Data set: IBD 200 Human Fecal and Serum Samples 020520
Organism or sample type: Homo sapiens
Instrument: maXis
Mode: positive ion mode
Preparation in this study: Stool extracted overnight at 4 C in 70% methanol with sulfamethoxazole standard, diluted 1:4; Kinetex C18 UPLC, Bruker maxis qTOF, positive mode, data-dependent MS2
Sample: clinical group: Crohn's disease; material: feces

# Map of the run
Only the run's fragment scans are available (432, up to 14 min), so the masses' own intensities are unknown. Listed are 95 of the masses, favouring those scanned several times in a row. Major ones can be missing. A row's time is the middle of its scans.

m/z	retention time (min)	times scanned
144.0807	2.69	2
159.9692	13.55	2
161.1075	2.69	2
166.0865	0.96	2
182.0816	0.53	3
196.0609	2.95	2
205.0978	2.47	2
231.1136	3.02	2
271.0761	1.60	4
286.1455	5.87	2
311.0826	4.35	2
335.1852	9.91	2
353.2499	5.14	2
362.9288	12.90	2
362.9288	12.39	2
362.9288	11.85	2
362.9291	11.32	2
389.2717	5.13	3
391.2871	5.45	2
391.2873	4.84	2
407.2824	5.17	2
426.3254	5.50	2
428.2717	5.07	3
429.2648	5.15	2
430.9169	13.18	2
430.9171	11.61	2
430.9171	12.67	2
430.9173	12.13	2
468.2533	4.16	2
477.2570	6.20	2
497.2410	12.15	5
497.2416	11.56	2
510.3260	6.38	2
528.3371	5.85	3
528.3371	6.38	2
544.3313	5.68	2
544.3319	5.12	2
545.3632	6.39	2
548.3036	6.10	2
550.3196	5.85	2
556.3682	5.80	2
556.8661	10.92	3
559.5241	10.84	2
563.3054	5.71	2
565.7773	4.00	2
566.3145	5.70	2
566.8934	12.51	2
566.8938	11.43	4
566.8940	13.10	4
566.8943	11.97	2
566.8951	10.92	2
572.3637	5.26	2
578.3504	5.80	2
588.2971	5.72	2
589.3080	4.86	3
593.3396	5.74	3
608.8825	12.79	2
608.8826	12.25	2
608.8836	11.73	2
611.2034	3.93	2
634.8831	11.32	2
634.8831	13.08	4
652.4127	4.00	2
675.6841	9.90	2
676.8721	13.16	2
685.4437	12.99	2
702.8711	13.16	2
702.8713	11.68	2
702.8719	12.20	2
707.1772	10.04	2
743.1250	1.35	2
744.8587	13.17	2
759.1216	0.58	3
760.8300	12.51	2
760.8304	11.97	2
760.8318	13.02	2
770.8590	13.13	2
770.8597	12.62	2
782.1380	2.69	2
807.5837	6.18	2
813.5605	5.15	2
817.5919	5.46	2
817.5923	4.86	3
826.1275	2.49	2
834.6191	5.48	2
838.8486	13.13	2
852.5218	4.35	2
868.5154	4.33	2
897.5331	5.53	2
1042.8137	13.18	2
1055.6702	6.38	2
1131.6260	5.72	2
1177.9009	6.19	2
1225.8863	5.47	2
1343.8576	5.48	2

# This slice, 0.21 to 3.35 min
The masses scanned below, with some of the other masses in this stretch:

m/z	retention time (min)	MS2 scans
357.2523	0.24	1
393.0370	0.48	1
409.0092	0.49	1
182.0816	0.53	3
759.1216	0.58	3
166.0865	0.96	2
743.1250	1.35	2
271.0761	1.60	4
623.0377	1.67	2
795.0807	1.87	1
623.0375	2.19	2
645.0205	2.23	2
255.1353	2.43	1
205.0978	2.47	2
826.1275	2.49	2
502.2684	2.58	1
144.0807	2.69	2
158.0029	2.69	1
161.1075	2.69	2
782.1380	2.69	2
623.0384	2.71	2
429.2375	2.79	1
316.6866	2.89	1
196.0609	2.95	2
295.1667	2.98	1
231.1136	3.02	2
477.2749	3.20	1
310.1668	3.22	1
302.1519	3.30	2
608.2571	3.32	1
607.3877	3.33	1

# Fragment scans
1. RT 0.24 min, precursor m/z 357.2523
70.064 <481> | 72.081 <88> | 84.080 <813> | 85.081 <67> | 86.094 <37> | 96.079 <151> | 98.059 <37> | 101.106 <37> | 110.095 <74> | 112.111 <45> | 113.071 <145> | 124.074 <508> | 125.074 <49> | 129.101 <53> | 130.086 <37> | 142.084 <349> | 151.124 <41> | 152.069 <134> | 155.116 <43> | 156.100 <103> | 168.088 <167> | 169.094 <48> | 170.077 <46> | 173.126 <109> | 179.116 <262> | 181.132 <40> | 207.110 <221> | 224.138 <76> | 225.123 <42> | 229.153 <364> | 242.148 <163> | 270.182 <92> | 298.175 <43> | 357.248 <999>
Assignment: Low-mass fragments fit 113.071 C5H9N2O+, 112.111 C7H14N+, 110.095 C7H12N+, 84.080 C5H10N+, 72.081 C4H10N+, 70.064 C4H8N+. Ranked ion formulas (unconfirmed): C17H33N4O4+ 0.12.

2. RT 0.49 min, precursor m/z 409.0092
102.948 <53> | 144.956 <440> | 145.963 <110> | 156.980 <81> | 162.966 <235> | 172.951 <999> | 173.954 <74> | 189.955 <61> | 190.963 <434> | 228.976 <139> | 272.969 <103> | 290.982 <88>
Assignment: Likely inorganic or metal-containing ion.

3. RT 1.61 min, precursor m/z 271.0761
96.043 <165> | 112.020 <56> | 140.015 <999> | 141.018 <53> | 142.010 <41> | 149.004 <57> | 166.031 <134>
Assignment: Likely 3-(Cystein-S-yl)paracetamol, CC(=O)Nc1ccc(O)c(SCC(N)C(=O)O)c1 (C11H14N2O4S, [M+H]+). Likely class: Carboxylic acids and derivatives.
Possible structures for C11H14N2O4S [M+H]+ (probability): 3-(Cystein-S-yl)paracetamol, CC(=O)Nc1ccc(O)c(SCC(N)C(=O)O)c1: 73% | CC(=O)Nc1ccc(O)cc1SCC(N)C(=O)O: 4% | other: 23%
Peak formulas, by exact mass: 96.043 C5H6NO+ loss of C6H9NO3S | 112.020 C5H6NS+ loss of C6H9NO4 | 140.015 C6H6NOS+ loss of C5H9NO3 | 149.004 C8H5OS+ loss of C3H10N2O3 | 166.031 C8H8NOS+ loss of C3H7NO3

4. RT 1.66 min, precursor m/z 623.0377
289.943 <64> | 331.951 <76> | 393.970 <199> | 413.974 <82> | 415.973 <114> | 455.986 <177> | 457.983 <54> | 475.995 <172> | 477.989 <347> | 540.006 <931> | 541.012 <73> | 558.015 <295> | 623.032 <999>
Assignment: Likely inorganic or metal-containing ion. This scan alone may not settle the call.

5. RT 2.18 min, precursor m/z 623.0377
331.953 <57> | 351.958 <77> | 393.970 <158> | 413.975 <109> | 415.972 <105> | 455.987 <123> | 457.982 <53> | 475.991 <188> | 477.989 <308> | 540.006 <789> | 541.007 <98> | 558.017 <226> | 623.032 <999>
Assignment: Likely inorganic or metal-containing ion. This scan alone may not settle the call.

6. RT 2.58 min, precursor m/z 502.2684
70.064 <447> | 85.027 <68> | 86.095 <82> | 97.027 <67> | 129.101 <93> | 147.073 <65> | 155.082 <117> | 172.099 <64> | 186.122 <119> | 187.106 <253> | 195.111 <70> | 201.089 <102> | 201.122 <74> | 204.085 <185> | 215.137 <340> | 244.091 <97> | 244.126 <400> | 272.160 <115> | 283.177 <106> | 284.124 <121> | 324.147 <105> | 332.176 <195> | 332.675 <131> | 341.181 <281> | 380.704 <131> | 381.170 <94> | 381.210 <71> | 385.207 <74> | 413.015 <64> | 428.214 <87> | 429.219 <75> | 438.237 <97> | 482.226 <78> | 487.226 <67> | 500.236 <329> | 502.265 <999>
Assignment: Low-mass fragments fit 86.095 C5H12N+, 85.027 C4H5O2+, 70.064 C4H8N+.

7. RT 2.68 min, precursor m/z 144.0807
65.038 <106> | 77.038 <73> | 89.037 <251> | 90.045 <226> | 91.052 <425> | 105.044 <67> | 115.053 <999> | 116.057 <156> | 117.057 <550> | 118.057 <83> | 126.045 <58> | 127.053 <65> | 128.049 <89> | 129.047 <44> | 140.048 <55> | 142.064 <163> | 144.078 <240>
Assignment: Ion formula C10H10N+; adduct and structure open. Likely class: Indoles and derivatives.
Peak formulas, by exact mass: 65.038 C5H5+ loss of C5H5N | 77.038 C6H5+ loss of C4H5N | 89.037 C7H5+ loss of C3H5N | 90.045 C7H6+• | 91.052 C7H7+ loss of C3H3N | 115.053 C9H7+ loss of CH3N | 117.057 C8H7N+• | 127.053 C10H7+ loss of NH3 | 128.049 C9H6N+ loss of CH4 | 144.078 C10H10N+ (precursor)

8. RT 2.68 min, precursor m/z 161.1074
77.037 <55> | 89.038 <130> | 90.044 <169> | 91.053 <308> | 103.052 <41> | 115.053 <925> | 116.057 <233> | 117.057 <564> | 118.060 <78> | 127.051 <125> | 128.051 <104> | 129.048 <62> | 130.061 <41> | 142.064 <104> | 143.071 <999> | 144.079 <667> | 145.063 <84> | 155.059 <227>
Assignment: Ion formula C10H13N2+; adduct and structure open. Likely class: Indoles and derivatives.
Peak formulas, by exact mass: 77.037 C6H5+ loss of C4H8N2 | 89.038 C7H5+ loss of C3H8N2 | 91.053 C7H7+ loss of C3H6N2 | 103.052 C8H7+ loss of C2H6N2 | 115.053 C9H7+ loss of CH6N2 | 117.057 C8H7N+• | 143.071 C10H9N+• | 144.079 C10H10N+ loss of NH3

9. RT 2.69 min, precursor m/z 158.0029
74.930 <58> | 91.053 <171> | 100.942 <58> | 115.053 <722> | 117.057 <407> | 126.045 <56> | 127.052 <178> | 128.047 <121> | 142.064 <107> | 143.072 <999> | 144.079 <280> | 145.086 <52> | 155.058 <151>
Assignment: Unassigned.

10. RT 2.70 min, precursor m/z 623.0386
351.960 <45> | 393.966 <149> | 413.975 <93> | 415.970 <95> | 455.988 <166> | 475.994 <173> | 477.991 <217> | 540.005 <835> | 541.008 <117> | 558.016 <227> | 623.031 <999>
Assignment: Likely inorganic or metal-containing ion. This scan alone may not settle the call.

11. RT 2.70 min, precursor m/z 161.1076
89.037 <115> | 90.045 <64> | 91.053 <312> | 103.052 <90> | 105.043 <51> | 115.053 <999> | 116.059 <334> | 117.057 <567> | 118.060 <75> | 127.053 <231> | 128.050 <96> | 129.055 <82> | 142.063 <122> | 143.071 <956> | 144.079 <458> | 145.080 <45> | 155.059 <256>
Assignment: Likely Tryptamine, NCCc1c[nH]c2ccccc12 (C10H12N2, [M+H]+). Likely class: Indoles and derivatives.
Possible structures for C10H12N2 [M+H]+ (probability): Tryptamine, NCCc1c[nH]c2ccccc12: 78% | other: 22%
Peak formulas, by exact mass: 89.037 C7H5+ loss of C3H8N2 | 91.053 C7H7+ loss of C3H6N2 | 105.043 C6H5N2+ loss of C4H8 | 115.053 C9H7+ loss of CH6N2 | 117.057 C8H7N+• | 143.071 C10H9N+• | 144.079 C10H10N+ loss of NH3

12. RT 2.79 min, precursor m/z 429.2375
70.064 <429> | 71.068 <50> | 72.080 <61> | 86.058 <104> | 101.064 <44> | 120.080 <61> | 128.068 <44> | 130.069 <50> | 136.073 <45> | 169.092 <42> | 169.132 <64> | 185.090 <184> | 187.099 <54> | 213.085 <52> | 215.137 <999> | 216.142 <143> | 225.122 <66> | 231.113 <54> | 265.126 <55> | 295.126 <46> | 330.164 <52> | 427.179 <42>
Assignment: C19H33N4O7+; most likely C19H32N4O7 as [M+H]+. No structure assigned. Likely class: Polypeptides.
Possible structures for C19H32N4O7 [M+H]+ (probability): CC(C)C(N)C(=O)NC(CC(=O)O)C(=O)N1CCCC1C(=O)NC(C(=O)O)C(C)C (in silico): 22% | other: 78%
Peak formulas, by exact mass: 70.064 C4H8N+ | 72.080 C4H10N+ | 86.058 C4H8NO+ | 120.080 C8H10N+ | 169.132 C9H17N2O+ | 185.090 C8H13N2O3+ | 213.085 C9H13N2O4+ | 215.137 C10H19N2O3+ | 225.122 C11H17N2O3+ | 295.126 C14H19N2O5+ loss of C5H14N2O2

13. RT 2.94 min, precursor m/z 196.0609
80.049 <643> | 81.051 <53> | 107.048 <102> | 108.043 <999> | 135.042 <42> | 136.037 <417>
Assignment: Likely N-Acetyl Mesalazine, CC(=O)Nc1ccc(O)c(C(=O)O)c1 (C9H9NO4, [M+H]+). Likely class: Benzene and substituted derivatives.
Possible structures for C9H9NO4 [M+H]+ (probability): N-Acetyl Mesalazine, CC(=O)Nc1ccc(O)c(C(=O)O)c1: 83% | other: 17%
Peak formulas, by exact mass: 80.049 C5H6N+ loss of C4H4O4 | 107.048 C7H7O+ loss of C2H3NO3 | 108.043 C6H6NO+ loss of C3H4O3 | 135.042 C8H7O2+ loss of CH3NO2 | 136.037 C7H6NO2+ loss of C2H4O2

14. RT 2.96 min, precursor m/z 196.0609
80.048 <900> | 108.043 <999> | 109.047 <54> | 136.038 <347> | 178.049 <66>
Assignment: Likely N-Acetyl Mesalazine, CC(=O)Nc1ccc(O)c(C(=O)O)c1 (C9H9NO4, [M+H]+). Likely class: Benzene and substituted derivatives.
Possible structures for C9H9NO4 [M+H]+ (probability): N-Acetyl Mesalazine, CC(=O)Nc1ccc(O)c(C(=O)O)c1: 83% | other: 17%
Peak formulas, by exact mass: 80.048 C5H6N+ loss of C4H4O4 | 108.043 C6H6NO+ loss of C3H4O3 | 136.038 C7H6NO2+ loss of C2H4O2 | 178.049 C9H8NO3+ loss of H2O

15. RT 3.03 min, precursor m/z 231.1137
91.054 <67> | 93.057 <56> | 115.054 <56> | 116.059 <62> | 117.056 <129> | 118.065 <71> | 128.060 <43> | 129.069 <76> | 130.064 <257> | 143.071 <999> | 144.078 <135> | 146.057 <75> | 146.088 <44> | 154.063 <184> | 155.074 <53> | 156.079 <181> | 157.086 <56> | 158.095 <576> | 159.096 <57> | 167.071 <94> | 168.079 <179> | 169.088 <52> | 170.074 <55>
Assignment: [M+H]+ of Tetrahydroharman-3-carboxylic acid (C13H14N2O2); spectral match. CC1NC(C(=O)O)Cc2c1[nH]c1ccccc21. Compound class: Alkaloids and derivatives > Harmala alkaloids.
Peak formulas, by exact mass: 91.054 C7H7+ loss of C6H8N2O2 | 117.056 C8H7N+• | 129.069 C10H9+ loss of C3H6N2O2 | 130.064 C9H8N+ indolylmethyl (quinolinium) | 143.071 C10H9N+• | 144.078 C10H10N+ loss of C3H5NO2 | 146.057 C9H8NO+ loss of C4H7NO | 154.063 C11H8N+ loss of C2H7NO2 | 156.079 C11H10N+ loss of C2H5NO2 | 158.095 C11H12N+ loss of C2H3NO2 | 168.079 C12H10N+ loss of CH5NO2

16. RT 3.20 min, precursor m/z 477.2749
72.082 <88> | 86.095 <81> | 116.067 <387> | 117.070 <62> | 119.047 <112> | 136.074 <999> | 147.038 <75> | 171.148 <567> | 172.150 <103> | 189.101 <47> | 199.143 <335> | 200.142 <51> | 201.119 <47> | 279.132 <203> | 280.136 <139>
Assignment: C24H37N4O6+; most likely C24H36N4O6 as [M+H]+. No structure assigned.
Possible structures for C24H36N4O6 [M+H]+ (probability): CC(C)C(N)C(=O)NC(C(=O)NC(Cc1ccc(O)cc1)C(=O)N1CCCC1C(=O)O)C(C)C (in silico): 22% | other: 78%
Peak formulas, by exact mass: 86.095 C5H12N+ | 136.074 C8H10NO+ | 147.038 C4H7N2O4+ | 171.148 C9H19N2O+ | 189.101 C11H13N2O+ | 199.143 C10H19N2O2+ | 200.142 C14H18N+ | 279.132 C14H19N2O4+ loss of C10H18N2O2

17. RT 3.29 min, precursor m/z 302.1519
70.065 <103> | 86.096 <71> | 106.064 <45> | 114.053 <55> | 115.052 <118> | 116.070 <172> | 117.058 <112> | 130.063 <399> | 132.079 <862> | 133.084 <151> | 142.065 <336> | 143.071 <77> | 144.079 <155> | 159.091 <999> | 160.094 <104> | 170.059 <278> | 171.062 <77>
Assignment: [M+H]+ of C16H19N3O3; probably trp-pro, NC(Cc1c[nH]c2ccccc12)C(=O)N1CCCC1C(=O)O or a near isomer. Likely class: Carboxylic acids and derivatives.
Peak formulas, by exact mass: 70.065 C4H8N+ | 86.096 C5H12N+ | 106.064 C7H8N+ loss of C9H12N2O3 | 114.053 C5H8NO2+ loss of C11H12N2O | 115.052 C9H7+ loss of C7H13N3O3 | 116.070 C5H10NO2+ loss of C11H10N2O | 130.063 C9H8N+ loss of C7H12N2O3 | 132.079 C9H10N+ loss of C7H10N2O3 | 142.065 C10H8N+ loss of C6H12N2O3 | 144.079 C10H10N+ loss of C6H10N2O3 | 159.091 C10H11N2+ loss of C6H9NO3 | 170.059 C11H8NO+ loss of C5H12N2O2

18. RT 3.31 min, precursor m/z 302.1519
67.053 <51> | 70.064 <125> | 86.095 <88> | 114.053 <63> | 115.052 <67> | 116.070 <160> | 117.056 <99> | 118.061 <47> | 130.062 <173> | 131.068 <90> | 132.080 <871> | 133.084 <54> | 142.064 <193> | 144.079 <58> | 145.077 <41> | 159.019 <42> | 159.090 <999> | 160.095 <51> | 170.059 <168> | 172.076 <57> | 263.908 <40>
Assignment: [M+H]+ of C16H19N3O3; probably trp-pro, NC(Cc1c[nH]c2ccccc12)C(=O)N1CCCC1C(=O)O or a near isomer. Likely class: Carboxylic acids and derivatives.
Peak formulas, by exact mass: 67.053 C5H7+ | 70.064 C4H8N+ | 86.095 C5H12N+ | 114.053 C5H8NO2+ loss of C11H12N2O | 115.052 C9H7+ loss of C7H13N3O3 | 116.070 C5H10NO2+ loss of C11H10N2O | 132.080 C9H10N+ loss of C7H10N2O3 | 142.064 C10H8N+ loss of C6H12N2O3 | 144.079 C10H10N+ loss of C6H10N2O3 | 159.090 C10H11N2+ loss of C6H9NO3 | 170.059 C11H8NO+ loss of C5H12N2O2

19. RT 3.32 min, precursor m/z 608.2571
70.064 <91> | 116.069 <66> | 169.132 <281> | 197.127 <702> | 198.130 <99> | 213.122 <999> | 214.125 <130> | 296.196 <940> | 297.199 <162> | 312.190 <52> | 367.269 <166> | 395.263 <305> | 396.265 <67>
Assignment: Low-mass fragments fit 169.132 C9H17N2O+, 116.069 C5H10NO2+, 70.064 C4H8N+.

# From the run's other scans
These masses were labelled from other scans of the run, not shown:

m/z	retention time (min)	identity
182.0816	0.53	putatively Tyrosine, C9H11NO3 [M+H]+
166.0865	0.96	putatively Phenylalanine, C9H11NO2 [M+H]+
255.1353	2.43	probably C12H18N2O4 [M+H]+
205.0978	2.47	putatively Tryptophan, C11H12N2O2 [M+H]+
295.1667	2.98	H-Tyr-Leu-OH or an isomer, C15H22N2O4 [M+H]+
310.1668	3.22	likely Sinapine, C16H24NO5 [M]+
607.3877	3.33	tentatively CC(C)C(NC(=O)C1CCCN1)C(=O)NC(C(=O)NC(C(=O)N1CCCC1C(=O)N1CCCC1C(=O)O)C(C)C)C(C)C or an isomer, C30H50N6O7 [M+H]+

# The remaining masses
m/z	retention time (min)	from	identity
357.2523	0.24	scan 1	unlabelled
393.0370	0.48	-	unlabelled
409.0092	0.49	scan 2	probably an inorganic or metal-containing ion
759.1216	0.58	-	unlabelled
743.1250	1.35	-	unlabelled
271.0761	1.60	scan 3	likely 3-(Cystein-S-yl)paracetamol, C11H14N2O4S [M+H]+
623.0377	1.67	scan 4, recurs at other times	probably an inorganic or metal-containing ion (perhaps background, or a peak's tail)
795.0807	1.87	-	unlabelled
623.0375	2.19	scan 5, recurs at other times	probably an inorganic or metal-containing ion (perhaps background, or a peak's tail)
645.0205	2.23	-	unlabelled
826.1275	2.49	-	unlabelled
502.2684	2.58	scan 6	unlabelled
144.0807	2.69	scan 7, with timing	probably [M+H-NH3]+ of the molecule that gives 161.1075 (likely Tryptamine)
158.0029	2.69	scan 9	unlabelled
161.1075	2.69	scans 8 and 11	likely Tryptamine, C10H12N2 [M+H]+
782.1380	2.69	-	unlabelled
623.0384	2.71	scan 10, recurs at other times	probably an inorganic or metal-containing ion (perhaps background, or a peak's tail)
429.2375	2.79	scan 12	probably C19H32N4O7 [M+H]+
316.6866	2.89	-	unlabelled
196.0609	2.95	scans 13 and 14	likely N-Acetyl Mesalazine, C9H9NO4 [M+H]+
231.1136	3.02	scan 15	putatively Tetrahydroharman-3-carboxylic acid, C13H14N2O2 [M+H]+
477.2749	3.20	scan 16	probably C24H36N4O6 [M+H]+
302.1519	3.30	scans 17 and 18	likely trp-pro or an isomer, C16H19N3O3 [M+H]+
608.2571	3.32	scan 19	unlabelled

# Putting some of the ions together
- At 2.69 min, 2 masses probably come from one molecule, likely Tryptamine (C10H12N2): 161.1075 [M+H]+ and 144.0807 [M+H-NH3]+.